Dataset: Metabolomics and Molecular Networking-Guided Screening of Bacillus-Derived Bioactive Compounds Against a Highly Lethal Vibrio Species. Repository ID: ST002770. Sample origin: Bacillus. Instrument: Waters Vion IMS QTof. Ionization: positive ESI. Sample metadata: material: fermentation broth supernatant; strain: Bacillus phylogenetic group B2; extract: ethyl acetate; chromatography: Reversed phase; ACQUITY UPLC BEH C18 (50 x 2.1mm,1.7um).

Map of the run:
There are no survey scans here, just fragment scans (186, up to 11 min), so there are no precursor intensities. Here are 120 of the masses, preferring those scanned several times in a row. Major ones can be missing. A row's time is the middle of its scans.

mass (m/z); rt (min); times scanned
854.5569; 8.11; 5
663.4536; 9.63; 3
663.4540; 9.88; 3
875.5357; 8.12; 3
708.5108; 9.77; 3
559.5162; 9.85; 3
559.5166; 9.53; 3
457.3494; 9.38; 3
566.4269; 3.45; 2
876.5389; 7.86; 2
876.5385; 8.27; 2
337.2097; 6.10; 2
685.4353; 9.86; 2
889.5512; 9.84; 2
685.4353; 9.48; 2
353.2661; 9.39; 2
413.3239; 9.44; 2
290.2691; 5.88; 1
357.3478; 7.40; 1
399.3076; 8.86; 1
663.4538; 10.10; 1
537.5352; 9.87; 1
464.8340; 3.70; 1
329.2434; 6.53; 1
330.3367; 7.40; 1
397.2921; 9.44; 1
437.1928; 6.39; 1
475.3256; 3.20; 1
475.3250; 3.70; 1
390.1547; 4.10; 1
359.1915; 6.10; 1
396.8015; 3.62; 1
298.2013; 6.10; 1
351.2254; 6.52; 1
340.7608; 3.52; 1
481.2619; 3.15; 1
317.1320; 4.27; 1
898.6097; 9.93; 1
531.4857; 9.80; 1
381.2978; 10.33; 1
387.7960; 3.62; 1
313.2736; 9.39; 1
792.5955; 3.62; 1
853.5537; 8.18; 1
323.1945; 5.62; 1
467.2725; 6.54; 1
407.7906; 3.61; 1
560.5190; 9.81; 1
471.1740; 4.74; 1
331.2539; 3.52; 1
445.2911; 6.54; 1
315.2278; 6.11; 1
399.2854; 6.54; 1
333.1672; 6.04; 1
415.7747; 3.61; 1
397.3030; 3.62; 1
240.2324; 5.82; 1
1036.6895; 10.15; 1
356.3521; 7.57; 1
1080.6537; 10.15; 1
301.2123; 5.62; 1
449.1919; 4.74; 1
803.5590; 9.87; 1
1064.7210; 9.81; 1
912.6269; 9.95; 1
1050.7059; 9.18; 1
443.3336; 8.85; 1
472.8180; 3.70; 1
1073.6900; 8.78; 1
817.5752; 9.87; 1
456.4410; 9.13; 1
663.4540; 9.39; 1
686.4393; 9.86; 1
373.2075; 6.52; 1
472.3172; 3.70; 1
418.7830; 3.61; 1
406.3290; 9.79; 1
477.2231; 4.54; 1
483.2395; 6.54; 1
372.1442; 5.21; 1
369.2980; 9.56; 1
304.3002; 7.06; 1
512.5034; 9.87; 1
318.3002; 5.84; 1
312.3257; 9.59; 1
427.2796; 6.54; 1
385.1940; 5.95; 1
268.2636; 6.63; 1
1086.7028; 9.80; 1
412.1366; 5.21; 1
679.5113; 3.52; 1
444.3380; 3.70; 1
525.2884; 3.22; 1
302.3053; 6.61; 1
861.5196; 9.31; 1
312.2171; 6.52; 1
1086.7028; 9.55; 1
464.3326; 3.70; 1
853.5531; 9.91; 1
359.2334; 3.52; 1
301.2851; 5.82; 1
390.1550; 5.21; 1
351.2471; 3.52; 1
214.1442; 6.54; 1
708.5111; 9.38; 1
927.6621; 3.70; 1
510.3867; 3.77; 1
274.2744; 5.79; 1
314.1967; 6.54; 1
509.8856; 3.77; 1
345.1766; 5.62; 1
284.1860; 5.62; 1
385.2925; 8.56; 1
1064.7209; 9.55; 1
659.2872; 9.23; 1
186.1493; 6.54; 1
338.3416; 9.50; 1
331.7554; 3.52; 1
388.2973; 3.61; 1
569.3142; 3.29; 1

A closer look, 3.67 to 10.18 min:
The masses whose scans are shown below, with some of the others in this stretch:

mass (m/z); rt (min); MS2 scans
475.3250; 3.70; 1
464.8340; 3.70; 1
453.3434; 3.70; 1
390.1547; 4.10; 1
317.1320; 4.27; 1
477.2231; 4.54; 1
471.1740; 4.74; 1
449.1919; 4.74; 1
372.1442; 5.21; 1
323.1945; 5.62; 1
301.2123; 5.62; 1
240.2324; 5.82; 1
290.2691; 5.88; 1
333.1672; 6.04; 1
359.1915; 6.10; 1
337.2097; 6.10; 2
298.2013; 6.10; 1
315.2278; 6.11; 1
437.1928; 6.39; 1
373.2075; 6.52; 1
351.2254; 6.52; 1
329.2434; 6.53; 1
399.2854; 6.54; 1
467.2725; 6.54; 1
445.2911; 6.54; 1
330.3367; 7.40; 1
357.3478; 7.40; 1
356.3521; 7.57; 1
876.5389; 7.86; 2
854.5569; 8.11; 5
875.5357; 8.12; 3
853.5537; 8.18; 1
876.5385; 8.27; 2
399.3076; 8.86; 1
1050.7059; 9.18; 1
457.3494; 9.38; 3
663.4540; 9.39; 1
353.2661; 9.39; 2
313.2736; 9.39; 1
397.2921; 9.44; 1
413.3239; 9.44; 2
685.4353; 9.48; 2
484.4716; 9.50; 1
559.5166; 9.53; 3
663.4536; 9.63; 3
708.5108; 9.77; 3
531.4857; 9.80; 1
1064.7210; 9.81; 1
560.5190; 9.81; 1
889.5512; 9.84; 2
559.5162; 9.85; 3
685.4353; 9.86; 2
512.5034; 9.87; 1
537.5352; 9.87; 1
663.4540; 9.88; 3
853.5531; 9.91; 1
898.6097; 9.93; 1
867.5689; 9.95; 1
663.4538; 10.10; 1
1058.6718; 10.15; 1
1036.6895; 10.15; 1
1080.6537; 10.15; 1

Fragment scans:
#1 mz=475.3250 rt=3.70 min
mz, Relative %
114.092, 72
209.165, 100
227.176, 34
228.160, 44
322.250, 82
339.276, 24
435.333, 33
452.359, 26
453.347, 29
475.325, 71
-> Likely O=C1CCCCCNC(=O)CCCCCNC(=O)CCCCCNC(=O)CCCCCN1 (C24H44N4O4, [M+Na]+). Estimated probability 0.73. Class: Lactams. This ion alone may not settle the call.
Fragment ions:
m/z 114.092 C6H12NO+
m/z 209.165 C12H21N2O+
m/z 228.160 C12H22NO3+
m/z 435.333 C24H43N4O3+ (HNaO lost)
m/z 475.325 C24H44N4NaO4+ (precursor)

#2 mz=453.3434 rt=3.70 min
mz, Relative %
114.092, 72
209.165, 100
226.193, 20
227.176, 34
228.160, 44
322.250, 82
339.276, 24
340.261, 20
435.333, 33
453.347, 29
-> Appears at about the same time as scan 1, and the two masses fit one molecule, C24H44N4O4, as [M+Na]+ there and [M+H]+ here. The ion is then C24H45N4O4+.
Fragment ions:
m/z 114.092 C6H12NO+
m/z 209.165 C12H21N2O+
m/z 227.176 C12H23N2O2+
m/z 228.160 C12H22NO3+
m/z 322.250 C18H32N3O2+
m/z 339.276 C18H35N4O2+
m/z 435.333 C24H43N4O3+ (H2O lost)
m/z 453.347 C24H45N4O4+ (precursor)

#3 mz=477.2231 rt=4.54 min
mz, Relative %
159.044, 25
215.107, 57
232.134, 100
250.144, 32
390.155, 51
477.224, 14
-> Ion C24H33N2O8+, likely [M+H]+ of C24H32N2O8; structure open. Estimated probability 0.90.
Fragment ions:
m/z 159.044 C10H7O2+
m/z 215.107 C14H15O2+
m/z 232.134 C14H18NO2+
m/z 250.144 C14H20NO3+
m/z 390.155 C20H24NO7+ (C4H9NO lost)
m/z 477.224 C24H33N2O8+ (precursor)
Chance of each structure:
CC(=O)C(C)NC1CC(=O)OC1C(O)C(=O)NC(CC(C)C)C1Cc2cccc(O)c2C(=O)O1 as [M+H]+ (0.13)
CCCC(=O)NC1CC(=O)OC1C(O)C(=O)NC(CC(C)C)C1Cc2cccc(O)c2C(=O)O1 as [M+H]+ (in silico) (0.07)
CC(C)CC(NC(=O)C(O)C(O)C1CC(=O)OC(C)(O)C(C)N1)C1Cc2cccc(O)c2C(=O)O1 as [M+H-H2O]+ (0.04)
not listed (0.76)

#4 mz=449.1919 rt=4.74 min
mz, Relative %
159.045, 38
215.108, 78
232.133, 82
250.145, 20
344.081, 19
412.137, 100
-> Tentative formulas, best first: C22H29N2O8+ 0.32. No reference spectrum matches.

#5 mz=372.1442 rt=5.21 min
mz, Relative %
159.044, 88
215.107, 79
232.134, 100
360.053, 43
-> Ion formula C20H22NO6+; adduct and structure open. Estimated probability 0.93.
Fragment ions:
m/z 159.044 C10H7O2+
m/z 215.107 C14H15O2+
m/z 232.134 C14H18NO2+

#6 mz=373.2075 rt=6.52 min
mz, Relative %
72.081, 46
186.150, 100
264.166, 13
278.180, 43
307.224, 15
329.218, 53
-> Losses from the precursor: CO2 to 329.218. By mass alone: 72.081 C4H10N+. No confident formula. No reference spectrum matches.

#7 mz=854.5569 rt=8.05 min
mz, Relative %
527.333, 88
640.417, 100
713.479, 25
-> Tentative composition C44H77N4O12+. The selected precursor is its M+1 isotope peak. Estimated probability 0.58.

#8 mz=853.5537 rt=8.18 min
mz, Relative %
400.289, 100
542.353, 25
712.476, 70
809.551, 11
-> Tentatively Verticilide A1, CCCCCC1OC(=O)C(C)N(C)C(=O)C(CCCCC)OC(=O)C(C)N(C)C(=O)C(CCCCC)OC(=O)C(C)N(C)C(=O)C(CCCCC)OC(=O)C(C)N(C)C1=O (C44H76N4O12, [M+H]+). This scan alone may not settle the call. Estimated probability 0.66.
Fragment ions:
m/z 400.289 C28H36N2+•
m/z 542.353 C25H52NO11+
Chance of each structure for C44H76N4O12 [M+H]+:
Verticilide A1, CCCCCC1OC(=O)C(C)N(C)C(=O)C(CCCCC)OC(=O)C(C)N(C)C(=O)C(CCCCC)OC(=O)C(C)N(C)C(=O)C(CCCCC)OC(=O)C(C)N(C)C1=O (0.66)
not listed (0.34)

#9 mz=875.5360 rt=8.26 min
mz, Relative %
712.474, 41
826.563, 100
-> Elutes with scan 8, and the two masses fit one molecule, C44H76N4O12, as [M+H]+ there and [M+Na]+ here. The ion is then C44H76N4NaO12+.

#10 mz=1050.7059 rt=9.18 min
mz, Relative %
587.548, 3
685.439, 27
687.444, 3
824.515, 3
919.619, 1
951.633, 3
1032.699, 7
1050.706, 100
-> [M+H]+ of C54H95N7O13; a weak lead is CCC(C)CCCCCCCCCC1CC(=O)NC(CC(=O)O)C(=O)NC(CC(C)C)C(=O)NC(CC(C)C)C(=O)NC(C(C)C)C(=O)NC(CCC(=O)O)C(=O)NC(CC(C)C)C(=O)NC(CC(C)C)C(=O)O1 or something close to it. Estimated probability 0.50. Class: Peptidomimetics.
Fragment ions:
m/z 951.633 C49H87N6O12+ (C5H9NO lost)
m/z 1032.699 C54H94N7O12+ (H2O lost)
m/z 1050.706 C54H96N7O13+ (precursor)

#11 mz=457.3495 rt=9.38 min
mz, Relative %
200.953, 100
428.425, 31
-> Tentative composition C24H50NaO6+. This scan alone may not settle the call. Much of the strong signal is not assigned to this ion.

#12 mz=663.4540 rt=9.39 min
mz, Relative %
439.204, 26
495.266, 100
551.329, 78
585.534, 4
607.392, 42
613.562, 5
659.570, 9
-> Likely Tris(2,4-di-tert-butylphenyl)phosphate, CC(C)(C)c1ccc(OP(=O)(Oc2ccc(C(C)(C)C)cc2C(C)(C)C)Oc2ccc(C(C)(C)C)cc2C(C)(C)C)c(C(C)(C)C)c1 (C42H63O4P, [M+H]+). Estimated probability 0.79. Class: Organic phosphoric acids and derivatives.
Fragment ions:
m/z 439.204 C26H32O4P+
m/z 495.266 C30H40O4P+
m/z 551.329 C34H48O4P+
m/z 607.392 C38H56O4P+ (C4H8 lost)
Chance of each structure for C42H63O4P [M+H]+:
Tris(2,4-di-tert-butylphenyl)phosphate, CC(C)(C)c1ccc(OP(=O)(Oc2ccc(C(C)(C)C)cc2C(C)(C)C)Oc2ccc(C(C)(C)C)cc2C(C)(C)C)c(C(C)(C)C)c1 (0.79)
tris(3,5-ditert-butylphenyl) phosphate, CC(C)(C)c1cc(OP(=O)(Oc2cc(C(C)(C)C)cc(C(C)(C)C)c2)Oc2cc(C(C)(C)C)cc(C(C)(C)C)c2)cc(C(C)(C)C)c1 (0.04)
not listed (0.17)

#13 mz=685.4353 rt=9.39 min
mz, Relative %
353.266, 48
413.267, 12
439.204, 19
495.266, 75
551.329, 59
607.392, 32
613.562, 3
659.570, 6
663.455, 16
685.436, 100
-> Tentatively Tris(2,4-di-tert-butylphenyl)phosphate, CC(C)(C)c1ccc(OP(=O)(Oc2ccc(C(C)(C)C)cc2C(C)(C)C)Oc2ccc(C(C)(C)C)cc2C(C)(C)C)c(C(C)(C)C)c1 (C42H63O4P, [M+Na]+). Estimated probability 0.60.
Fragment ions:
m/z 439.204 C26H32O4P+
m/z 685.436 C42H63NaO4P+ (precursor)
Chance of each structure for C42H63O4P [M+Na]+:
Tris(2,4-di-tert-butylphenyl)phosphate, CC(C)(C)c1ccc(OP(=O)(Oc2ccc(C(C)(C)C)cc2C(C)(C)C)Oc2ccc(C(C)(C)C)cc2C(C)(C)C)c(C(C)(C)C)c1 (0.60)
tris(3,5-ditert-butylphenyl) phosphate, CC(C)(C)c1cc(OP(=O)(Oc2cc(C(C)(C)C)cc(C(C)(C)C)c2)Oc2cc(C(C)(C)C)cc(C(C)(C)C)c2)cc(C(C)(C)C)c1 (0.05)
not listed (0.35)

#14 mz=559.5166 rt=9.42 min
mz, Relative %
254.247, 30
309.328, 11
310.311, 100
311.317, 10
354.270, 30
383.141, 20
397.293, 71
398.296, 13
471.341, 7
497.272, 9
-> Ion formula C34H68N2NaO2+; adduct and structure open. This ion alone may not settle the call.

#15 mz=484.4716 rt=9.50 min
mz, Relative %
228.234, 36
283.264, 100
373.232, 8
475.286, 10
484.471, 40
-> Tentative composition C30H62NO3+. This scan alone may not settle the call. Estimated probability 0.90.
Fragment ions:
m/z 228.234 C14H30NO+
m/z 283.264 C18H35O2+
m/z 484.471 C30H62NO3+ (precursor)

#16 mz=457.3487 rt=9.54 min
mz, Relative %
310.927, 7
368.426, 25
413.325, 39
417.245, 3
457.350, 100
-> Tentative composition C24H50NaO6+. This scan alone may not settle the call.

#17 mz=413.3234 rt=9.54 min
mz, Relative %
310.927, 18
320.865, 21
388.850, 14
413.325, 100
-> Tentative composition C22H46NaO5+. Possibly formed in the source.

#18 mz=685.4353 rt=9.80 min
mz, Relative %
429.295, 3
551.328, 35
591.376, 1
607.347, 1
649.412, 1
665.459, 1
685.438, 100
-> Tentatively Tris(2,4-di-tert-butylphenyl)phosphate, CC(C)(C)c1ccc(OP(=O)(Oc2ccc(C(C)(C)C)cc2C(C)(C)C)Oc2ccc(C(C)(C)C)cc2C(C)(C)C)c(C(C)(C)C)c1 (C42H63O4P, [M+Na]+). This ion alone may not settle the call. Estimated probability 0.53.

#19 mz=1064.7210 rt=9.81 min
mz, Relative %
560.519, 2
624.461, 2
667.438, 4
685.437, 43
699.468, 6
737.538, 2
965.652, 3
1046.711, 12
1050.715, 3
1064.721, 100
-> Tentative composition C55H98N7O13+. This scan alone may not settle the call. Estimated probability 0.72.
Fragment ions:
m/z 965.652 C50H89N6O12+ (C5H9NO lost)
m/z 1046.711 C55H96N7O12+ (H2O lost)
m/z 1064.721 C55H98N7O13+ (precursor)
Chance of each structure for C55H97N7O13 [M+H]+:
CCC(C)C1NC(=O)C(CC(C)C)NC(=O)C(CC(=O)O)NC(=O)C(CC(C)C)NC(=O)C(CC(C)C)NC(=O)C(CC(C)C)NC(=O)C(CCC(=O)O)NC(=O)CC(CCCCCCCCCCC(C)C)OC1=O (0.24)
Pumilacidin D, CC(C)CCCCCCCCCCCC1CC(O)=NC(CCC(=O)O)C(O)=NC(CC(C)C)C(O)=NC(CC(C)C)C(O)=NC(CC(C)C)C(O)=NC(CC(=O)O)C(O)=NC(CC(C)C)C(O)=NC(C(C)C)C(=O)O1 (0.05)
not listed (0.71)

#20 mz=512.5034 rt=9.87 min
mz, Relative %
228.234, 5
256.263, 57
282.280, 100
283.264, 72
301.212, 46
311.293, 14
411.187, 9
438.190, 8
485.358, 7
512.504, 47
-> Tentative composition C32H66NO3+. This scan alone may not settle the call. Estimated probability 0.73.
Fragment ions:
m/z 256.263 C16H34NO+
m/z 282.280 C18H36NO+
m/z 283.264 C18H35O2+
m/z 512.504 C32H66NO3+ (precursor)

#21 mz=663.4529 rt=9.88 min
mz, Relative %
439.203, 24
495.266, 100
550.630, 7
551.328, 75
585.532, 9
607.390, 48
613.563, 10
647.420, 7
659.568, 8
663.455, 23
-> Comes out with scan 18, and together they fit one molecule, C42H63O4P, as [M+Na]+ there and [M+H]+ here. [M+H]+ of Tris(2,4-di-tert-butylphenyl)phosphate (C42H63O4P); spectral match. CC(C)(C)c1ccc(OP(=O)(Oc2ccc(C(C)(C)C)cc2C(C)(C)C)Oc2ccc(C(C)(C)C)cc2C(C)(C)C)c(C(C)(C)C)c1. (Organic acids and derivatives / Organic phosphoric acids and derivatives).
Fragment ions:
m/z 439.203 C26H32O4P+
m/z 495.266 C30H40O4P+
m/z 551.328 C34H48O4P+
m/z 607.390 C38H56O4P+ (C4H8 lost)
m/z 663.455 C42H64O4P+ (precursor)

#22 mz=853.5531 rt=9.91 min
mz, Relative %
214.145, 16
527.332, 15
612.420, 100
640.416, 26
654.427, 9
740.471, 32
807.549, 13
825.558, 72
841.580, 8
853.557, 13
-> Tentative composition C44H77N4O12+. Estimated probability 0.57.
Fragment ions:
m/z 214.145 C14H18N2+•
m/z 527.332 C27H47N2O8+
m/z 612.420 C32H58N3O8+
m/z 640.416 C33H58N3O9+
m/z 807.549 C43H75N4O10+ (CH2O2 lost)
m/z 825.558 C43H77N4O11+ (CO lost)
m/z 853.557 C44H77N4O12+ (precursor)
Chance of each structure for C44H76N4O12 [M+H]+:
Verticilide A1, CCCCCC1OC(=O)C(C)N(C)C(=O)C(CCCCC)OC(=O)C(C)N(C)C(=O)C(CCCCC)OC(=O)C(C)N(C)C(=O)C(CCCCC)OC(=O)C(C)N(C)C1=O (0.38)
not listed (0.62)

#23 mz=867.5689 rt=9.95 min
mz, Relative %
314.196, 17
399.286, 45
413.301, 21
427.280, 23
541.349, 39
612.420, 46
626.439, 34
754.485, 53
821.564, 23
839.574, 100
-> Losses from the precursor: CO to 839.574, CH2O2 to 821.564. No confident formula. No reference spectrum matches.

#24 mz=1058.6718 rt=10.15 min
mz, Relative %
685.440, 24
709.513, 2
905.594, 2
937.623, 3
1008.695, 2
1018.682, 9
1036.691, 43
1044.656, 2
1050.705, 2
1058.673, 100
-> Tentative composition C53H93N7NaO13+.

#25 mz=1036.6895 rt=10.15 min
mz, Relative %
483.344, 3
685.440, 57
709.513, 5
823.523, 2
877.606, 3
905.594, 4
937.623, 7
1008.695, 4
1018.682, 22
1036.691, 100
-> Ion C53H94N7O13+, likely [M+H]+ of C53H93N7O13; structure open. Estimated probability 0.77.
Fragment ions:
m/z 937.623 C48H85N6O12+ (C5H9NO lost)
m/z 1008.695 C52H94N7O12+ (CO lost)
m/z 1018.682 C53H92N7O12+ (H2O lost)
m/z 1036.691 C53H94N7O13+ (precursor)

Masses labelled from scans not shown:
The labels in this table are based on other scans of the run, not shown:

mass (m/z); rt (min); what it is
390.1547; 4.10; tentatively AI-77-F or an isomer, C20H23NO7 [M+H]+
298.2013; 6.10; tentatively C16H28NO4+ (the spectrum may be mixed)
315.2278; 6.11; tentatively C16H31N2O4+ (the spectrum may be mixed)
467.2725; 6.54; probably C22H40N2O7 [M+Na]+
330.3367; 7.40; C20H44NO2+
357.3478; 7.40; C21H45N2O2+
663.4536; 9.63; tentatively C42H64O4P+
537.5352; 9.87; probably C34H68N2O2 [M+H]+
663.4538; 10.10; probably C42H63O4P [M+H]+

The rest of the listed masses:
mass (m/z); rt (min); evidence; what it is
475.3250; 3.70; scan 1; likely O=C1CCCCCNC(=O)CCCCCNC(=O)CCCCCNC(=O)CCCCCN1, C24H44N4O4 [M+Na]+, usually a lab contaminant
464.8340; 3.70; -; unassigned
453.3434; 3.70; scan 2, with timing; probably [M+H]+ of the molecule that gives 475.3250 (likely O=C1CCCCCNC(=O)CCCCCNC(=O)CCCCCNC(=O)CCCCCN1), usually a lab contaminant
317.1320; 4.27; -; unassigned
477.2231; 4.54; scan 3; probably C24H32N2O8 [M+H]+
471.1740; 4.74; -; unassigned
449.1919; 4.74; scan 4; unassigned
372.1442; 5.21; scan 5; C20H22NO6+
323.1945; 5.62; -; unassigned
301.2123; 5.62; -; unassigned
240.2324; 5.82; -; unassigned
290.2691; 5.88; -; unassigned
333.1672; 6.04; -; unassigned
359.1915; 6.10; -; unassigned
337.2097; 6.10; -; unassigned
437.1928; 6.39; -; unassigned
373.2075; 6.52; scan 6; unassigned
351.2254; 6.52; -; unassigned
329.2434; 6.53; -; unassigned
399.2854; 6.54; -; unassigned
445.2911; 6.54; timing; probably [M+H]+ of the molecule that gives 467.2725 (C22H40N2O7)
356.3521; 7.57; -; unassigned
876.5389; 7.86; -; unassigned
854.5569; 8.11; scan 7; perhaps an isotope peak of C44H77N4O12+
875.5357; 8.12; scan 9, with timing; probably [M+Na]+ of the molecule that gives 853.5537 (tentatively Verticilide A1)
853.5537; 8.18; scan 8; tentatively Verticilide A1, C44H76N4O12 [M+H]+
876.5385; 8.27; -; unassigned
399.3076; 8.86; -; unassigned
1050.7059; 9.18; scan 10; tentatively CCC(C)CCCCCCCCCC1CC(=O)NC(CC(=O)O)C(=O)NC(CC(C)C)C(=O)NC(CC(C)C)C(=O)NC(C(C)C)C(=O)NC(CCC(=O)O)C(=O)NC(CC(C)C)C(=O)NC(CC(C)C)C(=O)O1 or an isomer, C54H95N7O13 [M+H]+
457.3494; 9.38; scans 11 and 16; tentatively C24H50NaO6+ (the spectrum may be mixed)
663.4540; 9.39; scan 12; likely Tris(2,4-di-tert-butylphenyl)phosphate, C42H63O4P [M+H]+, usually a lab contaminant
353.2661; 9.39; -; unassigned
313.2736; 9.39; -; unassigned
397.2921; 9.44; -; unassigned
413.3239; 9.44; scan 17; tentatively C22H46NaO5+
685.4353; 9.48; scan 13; tentatively Tris(2,4-di-tert-butylphenyl)phosphate, C42H63O4P [M+Na]+, usually a lab contaminant
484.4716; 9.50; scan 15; tentatively C30H62NO3+
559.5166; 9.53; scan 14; probably C34H68N2NaO2+
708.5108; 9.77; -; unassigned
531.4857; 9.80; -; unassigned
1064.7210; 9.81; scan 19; tentatively C55H98N7O13+
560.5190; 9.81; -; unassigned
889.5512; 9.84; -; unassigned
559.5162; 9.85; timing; probably [M+Na]+ of the molecule that gives 537.5352 (C34H68N2O2)
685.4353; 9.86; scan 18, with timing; probably [M+Na]+ of the molecule that gives 663.4540 (putatively Tris(2,4-di-tert-butylphenyl)phosphate), usually a lab contaminant
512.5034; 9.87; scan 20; tentatively C32H66NO3+
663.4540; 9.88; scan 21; putatively Tris(2,4-di-tert-butylphenyl)phosphate, C42H63O4P [M+H]+, usually a lab contaminant
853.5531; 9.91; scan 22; tentatively C44H77N4O12+
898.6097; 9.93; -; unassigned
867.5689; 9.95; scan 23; unassigned
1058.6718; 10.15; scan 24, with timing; probably [M+Na]+ of the molecule that gives 1036.6895 (C53H93N7O13)
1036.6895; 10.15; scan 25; probably C53H93N7O13 [M+H]+
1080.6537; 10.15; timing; probably [M+2Na-H]+ of the molecule that gives 1036.6895 (C53H93N7O13)

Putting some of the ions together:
- At 3.70 min, 2 masses probably come from one molecule, likely O=C1CCCCCNC(=O)CCCCCNC(=O)CCCCCNC(=O)CCCCCN1 (C24H44N4O4), usually a lab contaminant: 475.3250 [M+Na]+ and 453.3434 [M+H]+.
- At 6.54 min, 2 masses probably come from one molecule, C22H40N2O7: 467.2725 [M+Na]+ and 445.2911 [M+H]+.
- At 8.18 min, 2 masses probably come from one molecule, tentatively Verticilide A1 (C44H76N4O12): 853.5537 [M+H]+ and 875.5357 [M+Na]+.
- At 9.87 min, 2 masses probably come from one molecule, C34H68N2O2: 537.5352 [M+H]+ and 559.5162 [M+Na]+.
- At 9.88 min, 2 masses probably come from one molecule, putatively Tris(2,4-di-tert-butylphenyl)phosphate (C42H63O4P), usually a lab contaminant: 663.4540 [M+H]+ and 685.4353 [M+Na]+.
- At 10.15 min, 3 masses probably come from one molecule, C53H93N7O13: 1036.6895 [M+H]+, 1058.6718 [M+Na]+ and 1080.6537 [M+2Na-H]+.